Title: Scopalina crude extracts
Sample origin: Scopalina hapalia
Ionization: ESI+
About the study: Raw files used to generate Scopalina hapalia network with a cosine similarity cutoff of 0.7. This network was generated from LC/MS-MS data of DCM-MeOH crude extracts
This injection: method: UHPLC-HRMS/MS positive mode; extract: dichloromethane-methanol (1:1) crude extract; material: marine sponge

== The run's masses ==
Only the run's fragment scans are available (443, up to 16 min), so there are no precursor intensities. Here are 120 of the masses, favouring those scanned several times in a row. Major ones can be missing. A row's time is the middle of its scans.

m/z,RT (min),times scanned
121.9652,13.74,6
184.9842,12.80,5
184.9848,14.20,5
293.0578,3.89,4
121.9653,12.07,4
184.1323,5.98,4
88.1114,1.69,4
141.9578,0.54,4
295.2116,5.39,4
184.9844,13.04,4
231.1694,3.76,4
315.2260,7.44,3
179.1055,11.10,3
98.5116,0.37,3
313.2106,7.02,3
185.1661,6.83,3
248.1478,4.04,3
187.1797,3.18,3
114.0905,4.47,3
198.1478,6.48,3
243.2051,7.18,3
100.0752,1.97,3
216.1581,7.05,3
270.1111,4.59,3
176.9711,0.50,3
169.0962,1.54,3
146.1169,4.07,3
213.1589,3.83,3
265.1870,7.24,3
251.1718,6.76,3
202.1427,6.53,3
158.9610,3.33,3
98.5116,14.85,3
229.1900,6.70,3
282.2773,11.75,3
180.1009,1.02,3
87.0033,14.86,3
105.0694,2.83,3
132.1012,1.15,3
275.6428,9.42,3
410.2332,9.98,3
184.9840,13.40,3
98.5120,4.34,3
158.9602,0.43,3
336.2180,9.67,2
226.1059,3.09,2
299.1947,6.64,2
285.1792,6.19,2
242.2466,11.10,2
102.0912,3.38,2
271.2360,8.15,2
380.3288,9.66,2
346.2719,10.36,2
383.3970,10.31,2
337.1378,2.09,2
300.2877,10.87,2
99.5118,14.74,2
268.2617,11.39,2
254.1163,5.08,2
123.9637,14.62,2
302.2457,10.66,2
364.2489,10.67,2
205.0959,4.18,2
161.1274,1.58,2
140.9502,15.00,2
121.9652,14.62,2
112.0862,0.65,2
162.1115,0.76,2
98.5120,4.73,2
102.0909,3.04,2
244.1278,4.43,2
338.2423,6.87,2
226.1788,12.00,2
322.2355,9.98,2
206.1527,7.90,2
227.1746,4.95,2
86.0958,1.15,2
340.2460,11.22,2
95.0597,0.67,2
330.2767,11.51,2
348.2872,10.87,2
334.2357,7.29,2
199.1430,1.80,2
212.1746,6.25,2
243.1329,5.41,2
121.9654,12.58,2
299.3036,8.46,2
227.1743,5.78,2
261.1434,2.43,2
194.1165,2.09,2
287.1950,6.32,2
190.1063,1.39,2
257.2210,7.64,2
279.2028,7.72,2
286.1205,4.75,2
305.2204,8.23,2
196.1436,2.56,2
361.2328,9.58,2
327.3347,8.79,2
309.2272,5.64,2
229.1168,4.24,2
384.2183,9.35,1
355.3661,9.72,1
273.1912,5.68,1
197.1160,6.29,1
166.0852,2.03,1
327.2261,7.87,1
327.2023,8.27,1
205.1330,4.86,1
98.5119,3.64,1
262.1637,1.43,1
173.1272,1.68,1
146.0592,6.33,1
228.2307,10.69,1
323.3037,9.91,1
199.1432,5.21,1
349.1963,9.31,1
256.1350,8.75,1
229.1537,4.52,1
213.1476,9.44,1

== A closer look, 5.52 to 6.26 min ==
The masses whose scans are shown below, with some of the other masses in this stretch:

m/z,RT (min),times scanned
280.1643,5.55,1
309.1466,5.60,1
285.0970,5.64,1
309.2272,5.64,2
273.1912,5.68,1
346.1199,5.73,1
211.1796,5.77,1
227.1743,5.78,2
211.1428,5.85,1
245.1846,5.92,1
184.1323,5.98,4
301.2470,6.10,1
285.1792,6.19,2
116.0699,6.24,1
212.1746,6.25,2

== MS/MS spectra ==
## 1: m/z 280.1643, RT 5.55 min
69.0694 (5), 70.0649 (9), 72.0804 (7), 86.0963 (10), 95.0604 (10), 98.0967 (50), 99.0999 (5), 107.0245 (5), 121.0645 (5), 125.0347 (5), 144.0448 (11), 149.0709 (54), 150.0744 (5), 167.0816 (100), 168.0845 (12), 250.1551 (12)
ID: Precursor loses CH2O to 250.1551. Fragments with one fitting formula: 167.0816 C8H11N2O2+, 125.0347 C5H5N2O2+, 121.0645 C8H9O+, 98.0967 C6H12N+, 95.0604 C5H7N2+, 86.0963 C5H12N+, 72.0804 C4H10N+, 70.0649 C4H8N+. Tentative formulas, best first: C14H22N3O3+ 0.08. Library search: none.

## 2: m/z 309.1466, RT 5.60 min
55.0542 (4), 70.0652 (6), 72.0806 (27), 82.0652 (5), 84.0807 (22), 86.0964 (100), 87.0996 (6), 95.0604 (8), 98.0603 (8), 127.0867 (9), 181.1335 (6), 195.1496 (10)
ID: Fragments with one fitting formula: 127.0867 C6H11N2O+, 98.0603 C5H8NO+, 95.0604 C5H7N2+, 86.0964 C5H12N+, 84.0807 C5H10N+, 82.0652 C5H8N+, 72.0806 C4H10N+, 70.0652 C4H8N+. Tentative formulas, best first: C12H25N2O5S+ 0.08. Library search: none.

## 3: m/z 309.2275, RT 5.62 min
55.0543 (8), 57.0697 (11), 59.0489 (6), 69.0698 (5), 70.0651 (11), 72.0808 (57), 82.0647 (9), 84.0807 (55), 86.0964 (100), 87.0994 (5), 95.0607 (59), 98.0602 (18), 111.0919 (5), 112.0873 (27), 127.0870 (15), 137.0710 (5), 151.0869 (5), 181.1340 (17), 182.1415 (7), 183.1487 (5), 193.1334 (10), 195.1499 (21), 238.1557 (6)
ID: Fragments with one fitting formula: 151.0869 C8H11N2O+, 127.0870 C6H11N2O+, 111.0919 C6H11N2+, 98.0602 C5H8NO+, 95.0607 C5H7N2+, 86.0964 C5H12N+, 84.0807 C5H10N+, 82.0647 C5H8N+, 72.0808 C4H10N+, 70.0651 C4H8N+, 59.0489 C3H7O+, 57.0697 C4H9+, 55.0543 C4H7+. No formula scored well. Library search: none.

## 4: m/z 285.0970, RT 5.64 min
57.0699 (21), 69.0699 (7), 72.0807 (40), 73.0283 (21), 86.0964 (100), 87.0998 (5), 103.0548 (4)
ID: Ion formula probably C14H13N4O3+. This scan alone may not settle the call.

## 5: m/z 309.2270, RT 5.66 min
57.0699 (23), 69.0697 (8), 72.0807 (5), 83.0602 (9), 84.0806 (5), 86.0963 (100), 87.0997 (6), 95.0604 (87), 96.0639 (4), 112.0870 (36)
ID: Fragments with one fitting formula: 95.0604 C5H7N2+, 86.0963 C5H12N+, 83.0602 C4H7N2+, 72.0807 C4H10N+, 69.0697 C5H9+, 57.0699 C4H9+. Tentative formulas, best first: C16H29N4O2+ 0.13. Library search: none.

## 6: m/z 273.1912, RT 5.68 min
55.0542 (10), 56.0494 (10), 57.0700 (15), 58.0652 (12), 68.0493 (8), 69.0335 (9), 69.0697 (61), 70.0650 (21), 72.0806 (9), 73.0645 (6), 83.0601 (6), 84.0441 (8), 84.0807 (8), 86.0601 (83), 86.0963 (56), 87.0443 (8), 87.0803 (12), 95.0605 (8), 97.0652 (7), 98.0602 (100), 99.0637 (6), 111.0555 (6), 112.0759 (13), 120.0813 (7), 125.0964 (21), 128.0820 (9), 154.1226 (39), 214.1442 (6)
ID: Fragments with one fitting formula: 154.1226 C9H16NO+, 112.0759 C6H10NO+, 111.0555 C5H7N2O+, 98.0602 C5H8NO+, 95.0605 C5H7N2+, 86.0963 C5H12N+, 86.0601 C4H8NO+, 84.0807 C5H10N+, 84.0441 C4H6NO+, 83.0601 C4H7N2+, 73.0645 C4H9O+, 72.0806 C4H10N+, 70.0650 C4H8N+, 69.0697 C5H9+, 69.0335 C4H5O+, 68.0493 C4H6N+, 58.0652 C3H8N+, 57.0700 C4H9+, 56.0494 C3H6N+, 55.0542 C4H7+. Tentative formulas, best first: C12H25N4O3+ 0.43. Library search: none.

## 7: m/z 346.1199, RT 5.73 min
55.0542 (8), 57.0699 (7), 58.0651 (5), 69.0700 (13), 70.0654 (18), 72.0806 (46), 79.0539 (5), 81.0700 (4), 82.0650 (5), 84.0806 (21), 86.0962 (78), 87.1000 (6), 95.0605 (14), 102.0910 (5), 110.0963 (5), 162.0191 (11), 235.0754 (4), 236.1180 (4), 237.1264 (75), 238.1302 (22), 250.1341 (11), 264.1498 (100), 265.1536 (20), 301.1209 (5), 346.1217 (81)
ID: Tentative formulas, best first: C17H20N3O3S+ 0.87. Top candidate: [M+H]+ of C17H19N3O3S. Assuming C17H20N3O3S+: peaks explained: 264.1498 C17H18N3+, 250.1341 C16H16N3+, 236.1180 C15H14N3+, 235.0754 C16H11O2+, 110.0963 C7H12N+, 102.0910 C5H12NO+, 95.0605 C5H7N2+, 86.0962 C5H12N+, 84.0806 C5H10N+, 82.0650 C5H8N+, 81.0700 C6H9+, 79.0539 C6H7+, 72.0806 C4H10N+, 70.0654 C4H8N+, 69.0700 C5H9+, 58.0651 C3H8N+, 57.0699 C4H9+, 55.0542 C4H7+. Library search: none.

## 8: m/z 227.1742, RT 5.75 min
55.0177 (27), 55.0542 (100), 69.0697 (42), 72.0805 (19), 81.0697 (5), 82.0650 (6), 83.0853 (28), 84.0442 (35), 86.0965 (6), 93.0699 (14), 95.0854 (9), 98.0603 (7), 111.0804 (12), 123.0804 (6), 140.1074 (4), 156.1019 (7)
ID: Ion formula probably C12H23N2O2+.
Fragment ions: 55.0177 C3H3O+; 55.0542 C4H7+; 69.0697 C5H9+; 72.0805 C4H10N+; 81.0697 C6H9+; 82.0650 C5H8N+; 83.0853 C6H11+; 84.0442 C4H6NO+; 86.0965 C5H12N+; 93.0699 C7H9+; 95.0854 C7H11+; 98.0603 C5H8NO+; 111.0804 C7H11O+; 123.0804 C8H11O+; 140.1074 C8H14NO+ loss of C4H9NO; 156.1019 C8H14NO2+ loss of C4H9N

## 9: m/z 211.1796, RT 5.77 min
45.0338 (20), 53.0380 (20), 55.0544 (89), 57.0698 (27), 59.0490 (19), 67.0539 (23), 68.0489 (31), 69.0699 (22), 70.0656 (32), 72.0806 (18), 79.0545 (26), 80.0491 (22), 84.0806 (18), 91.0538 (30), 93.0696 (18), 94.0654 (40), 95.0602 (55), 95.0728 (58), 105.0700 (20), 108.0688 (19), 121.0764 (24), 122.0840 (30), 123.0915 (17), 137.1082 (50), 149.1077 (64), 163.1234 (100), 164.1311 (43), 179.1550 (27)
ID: Precursor loses CH4O to 179.1550. Tentative formulas, best first: C12H23N2O+ 0.52. Assuming C12H23N2O+: assigned ions: 163.1234 C10H15N2+, 149.1077 C9H13N2+, 123.0915 C7H11N2+, 105.0700 C8H9+, 95.0602 C5H7N2+, 94.0654 C6H8N+, 93.0696 C7H9+, 91.0538 C7H7+, 84.0806 C5H10N+, 80.0491 C5H6N+, 79.0545 C6H7+, 72.0806 C4H10N+, 70.0656 C4H8N+, 69.0699 C5H9+, 68.0489 C4H6N+, 67.0539 C5H7+, 59.0490 C3H7O+, 57.0698 C4H9+, 55.0544 C4H7+, 53.0380 C4H5+, 45.0338 C2H5O+. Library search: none.

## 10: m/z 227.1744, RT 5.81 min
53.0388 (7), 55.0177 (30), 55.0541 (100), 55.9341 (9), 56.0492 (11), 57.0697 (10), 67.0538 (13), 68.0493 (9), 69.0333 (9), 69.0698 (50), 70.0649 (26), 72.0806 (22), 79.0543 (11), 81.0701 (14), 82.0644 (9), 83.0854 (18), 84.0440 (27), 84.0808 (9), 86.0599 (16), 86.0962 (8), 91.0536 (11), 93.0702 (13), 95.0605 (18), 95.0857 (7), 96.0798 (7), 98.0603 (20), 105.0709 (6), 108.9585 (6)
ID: Ion formula probably C12H23N2O2+.
Fragment ions: 53.0388 C4H5+; 55.0177 C3H3O+; 55.0541 C4H7+; 56.0492 C3H6N+; 57.0697 C4H9+; 67.0538 C5H7+; 68.0493 C4H6N+; 69.0333 C4H5O+; 69.0698 C5H9+; 70.0649 C4H8N+; 72.0806 C4H10N+; 79.0543 C6H7+; 81.0701 C6H9+; 82.0644 C5H8N+; 83.0854 C6H11+; 84.0440 C4H6NO+; 84.0808 C5H10N+; 86.0599 C4H8NO+; 86.0962 C5H12N+; 91.0536 C7H7+; 93.0702 C7H9+; 95.0605 C5H7N2+; 95.0857 C7H11+; 96.0798 C6H10N+; 98.0603 C5H8NO+

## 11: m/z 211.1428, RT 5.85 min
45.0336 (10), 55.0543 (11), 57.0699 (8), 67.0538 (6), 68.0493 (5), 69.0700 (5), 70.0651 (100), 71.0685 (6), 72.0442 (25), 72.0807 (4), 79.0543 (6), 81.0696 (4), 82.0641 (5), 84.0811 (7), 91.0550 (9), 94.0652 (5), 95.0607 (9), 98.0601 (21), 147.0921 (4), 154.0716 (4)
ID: [M+H]+ of C11H18N2O2; probably Cyclo(proline-leucine), CC(C)CC1NC(=O)C2CCCN2C1=O or a near isomer. Likely class: Carboxylic acids and derivatives.
Fragment ions: 45.0336 C2H5O+; 55.0543 C4H7+; 57.0699 C4H9+; 67.0538 C5H7+; 68.0493 C4H6N+; 69.0700 C5H9+; 70.0651 C4H8N+; 72.0442 C3H6NO+; 72.0807 C4H10N+; 79.0543 C6H7+; 81.0696 C6H9+; 82.0641 C5H8N+; 84.0811 C5H10N+; 91.0550 C7H7+; 94.0652 C6H8N+; 95.0607 C5H7N2+; 98.0601 C5H8NO+; 147.0921 C9H11N2+
Possible structures for C11H18N2O2 [M+H]+ (probability): 0.48 Cyclo(proline-leucine), CC(C)CC1NC(=O)C2CCCN2C1=O; 0.06 CC(C)C1C(=O)N2CCCC2C(=O)N1C; 0.46 something else

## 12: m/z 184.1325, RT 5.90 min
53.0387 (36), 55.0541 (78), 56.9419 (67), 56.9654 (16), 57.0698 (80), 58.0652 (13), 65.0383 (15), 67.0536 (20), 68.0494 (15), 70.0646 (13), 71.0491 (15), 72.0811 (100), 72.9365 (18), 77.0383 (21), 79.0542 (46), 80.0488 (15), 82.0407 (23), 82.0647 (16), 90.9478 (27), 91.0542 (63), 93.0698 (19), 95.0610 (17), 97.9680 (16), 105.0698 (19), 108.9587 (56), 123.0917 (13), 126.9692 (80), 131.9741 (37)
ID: C10H18NO2+; most likely C10H17NO2 as [M+H]+. No structure assigned.
Fragment ions: 53.0387 C4H5+; 55.0541 C4H7+; 57.0698 C4H9+; 58.0652 C3H8N+; 65.0383 C5H5+; 67.0536 C5H7+; 68.0494 C4H6N+; 70.0646 C4H8N+; 71.0491 C4H7O+; 72.0811 C4H10N+; 77.0383 C6H5+; 79.0542 C6H7+; 80.0488 C5H6N+; 82.0647 C5H8N+; 91.0542 C7H7+; 93.0698 C7H9+ loss of C3H9NO2; 105.0698 C8H9+

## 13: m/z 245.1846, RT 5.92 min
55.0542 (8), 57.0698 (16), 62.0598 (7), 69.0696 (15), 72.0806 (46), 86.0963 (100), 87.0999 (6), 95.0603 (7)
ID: [M+H]+ of C12H24N2O3; a weak lead is H-Leu-Ile-OH, CCC(C)C(NC(=O)C(N)CC(C)C)C(=O)O or something close to it. Likely class: Carboxylic acids and derivatives.
Fragment ions: 55.0542 C4H7+; 57.0698 C4H9+; 62.0598 C2H8NO+; 69.0696 C5H9+; 72.0806 C4H10N+; 86.0963 C5H12N+; 95.0603 C5H7N2+
Possible structures for C12H24N2O3 [M+H]+ (probability): 0.06 H-Leu-Ile-OH, CCC(C)C(NC(=O)C(N)CC(C)C)C(=O)O; 0.04 3-amino-2-hydroxy-5-methyl-N-(3-methylbutanoyl)hexanamide, CC(C)CC(=O)NC(=O)C(O)C(N)CC(C)C; 0.90 something else

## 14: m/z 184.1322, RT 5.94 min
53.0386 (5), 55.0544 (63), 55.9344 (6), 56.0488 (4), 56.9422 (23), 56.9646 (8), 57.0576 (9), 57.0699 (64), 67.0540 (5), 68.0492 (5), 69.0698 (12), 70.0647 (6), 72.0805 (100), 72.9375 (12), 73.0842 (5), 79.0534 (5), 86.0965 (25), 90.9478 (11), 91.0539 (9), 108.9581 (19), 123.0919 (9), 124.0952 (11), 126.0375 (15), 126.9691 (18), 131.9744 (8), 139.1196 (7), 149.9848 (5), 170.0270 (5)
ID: C10H18NO2+; most likely C10H17NO2 as [M+H]+. No structure assigned.
Fragment ions: 53.0386 C4H5+; 55.0544 C4H7+; 56.0488 C3H6N+; 57.0699 C4H9+; 67.0540 C5H7+; 68.0492 C4H6N+; 69.0698 C5H9+; 70.0647 C4H8N+; 72.0805 C4H10N+; 79.0534 C6H7+; 86.0965 C5H12N+ loss of C5H6O2; 91.0539 C7H7+

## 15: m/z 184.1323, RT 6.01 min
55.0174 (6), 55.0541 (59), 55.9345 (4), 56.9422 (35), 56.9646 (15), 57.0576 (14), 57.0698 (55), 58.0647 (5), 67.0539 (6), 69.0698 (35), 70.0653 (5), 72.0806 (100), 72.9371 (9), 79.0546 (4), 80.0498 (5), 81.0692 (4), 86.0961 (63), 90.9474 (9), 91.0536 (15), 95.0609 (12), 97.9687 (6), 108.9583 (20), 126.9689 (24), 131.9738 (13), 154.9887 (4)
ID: C10H18NO2+; most likely C10H17NO2 as [M+H]+. No structure assigned.
Fragment ions: 55.0174 C3H3O+; 55.0541 C4H7+; 57.0698 C4H9+; 58.0647 C3H8N+; 67.0539 C5H7+; 69.0698 C5H9+; 70.0653 C4H8N+; 72.0806 C4H10N+; 79.0546 C6H7+; 80.0498 C5H6N+; 81.0692 C6H9+; 86.0961 C5H12N+ loss of C5H6O2; 91.0536 C7H7+

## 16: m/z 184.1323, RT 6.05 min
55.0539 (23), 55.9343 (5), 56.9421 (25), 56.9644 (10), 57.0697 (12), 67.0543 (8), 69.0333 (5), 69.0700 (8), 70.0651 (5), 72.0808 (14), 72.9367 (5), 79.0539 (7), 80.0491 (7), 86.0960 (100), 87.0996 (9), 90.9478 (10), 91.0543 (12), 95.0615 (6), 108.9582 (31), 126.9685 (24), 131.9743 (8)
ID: Ion formula probably C10H18NO2+.
Fragment ions: 55.0539 C4H7+; 57.0697 C4H9+; 67.0543 C5H7+; 69.0333 C4H5O+; 69.0700 C5H9+; 70.0651 C4H8N+; 72.0808 C4H10N+; 79.0539 C6H7+; 80.0491 C5H6N+; 86.0960 C5H12N+ loss of C5H6O2; 91.0543 C7H7+

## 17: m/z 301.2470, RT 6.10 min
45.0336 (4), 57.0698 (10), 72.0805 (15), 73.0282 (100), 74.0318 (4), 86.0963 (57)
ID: Tentative formulas, best first: C16H33N2O3+ 0.74. Top candidate: [M+H]+ of C16H32N2O3. Assuming C16H33N2O3+: fragments: 86.0963 C5H12N+, 73.0282 C3H5O2+, 72.0805 C4H10N+, 57.0698 C4H9+, 45.0336 C2H5O+. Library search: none.

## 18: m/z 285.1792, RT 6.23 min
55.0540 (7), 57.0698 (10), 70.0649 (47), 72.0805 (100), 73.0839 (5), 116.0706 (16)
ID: C14H25N2O4+; most likely C14H24N2O4 as [M+H]+. No structure assigned. Likely class: Carboxylic acids and derivatives.
Fragment ions: 55.0540 C4H7+; 57.0698 C4H9+; 70.0649 C4H8N+; 72.0805 C4H10N+; 116.0706 C5H10NO2+
Possible structures for C14H24N2O4 [M+H]+ (probability): 0.14 CCCC(=O)NC(C(=O)N1CCCC1C(=O)O)C(C)C (in silico); 0.05 CC(C)C(=O)NC(C(=O)N1CCCC1C(=O)O)C(C)C (in silico); 0.81 something else

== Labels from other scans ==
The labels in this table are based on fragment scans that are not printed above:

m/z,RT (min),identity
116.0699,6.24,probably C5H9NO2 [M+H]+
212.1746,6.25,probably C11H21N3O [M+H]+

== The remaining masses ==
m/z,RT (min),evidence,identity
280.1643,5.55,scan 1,no label
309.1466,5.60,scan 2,no label
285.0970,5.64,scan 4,tentatively C14H13N4O3+
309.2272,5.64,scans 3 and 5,no label
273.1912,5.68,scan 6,no label
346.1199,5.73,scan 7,no label
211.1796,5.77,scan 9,no label
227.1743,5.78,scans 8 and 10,tentatively C12H23N2O2+
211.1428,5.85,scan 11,"likely Cyclo(proline-leucine) or an isomer, C11H18N2O2 [M+H]+"
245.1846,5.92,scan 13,"tentatively H-Leu-Ile-OH or an isomer, C12H24N2O3 [M+H]+"
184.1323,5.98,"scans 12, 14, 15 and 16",probably C10H17NO2 [M+H]+
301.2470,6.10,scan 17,no label
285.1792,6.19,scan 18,probably C14H24N2O4 [M+H]+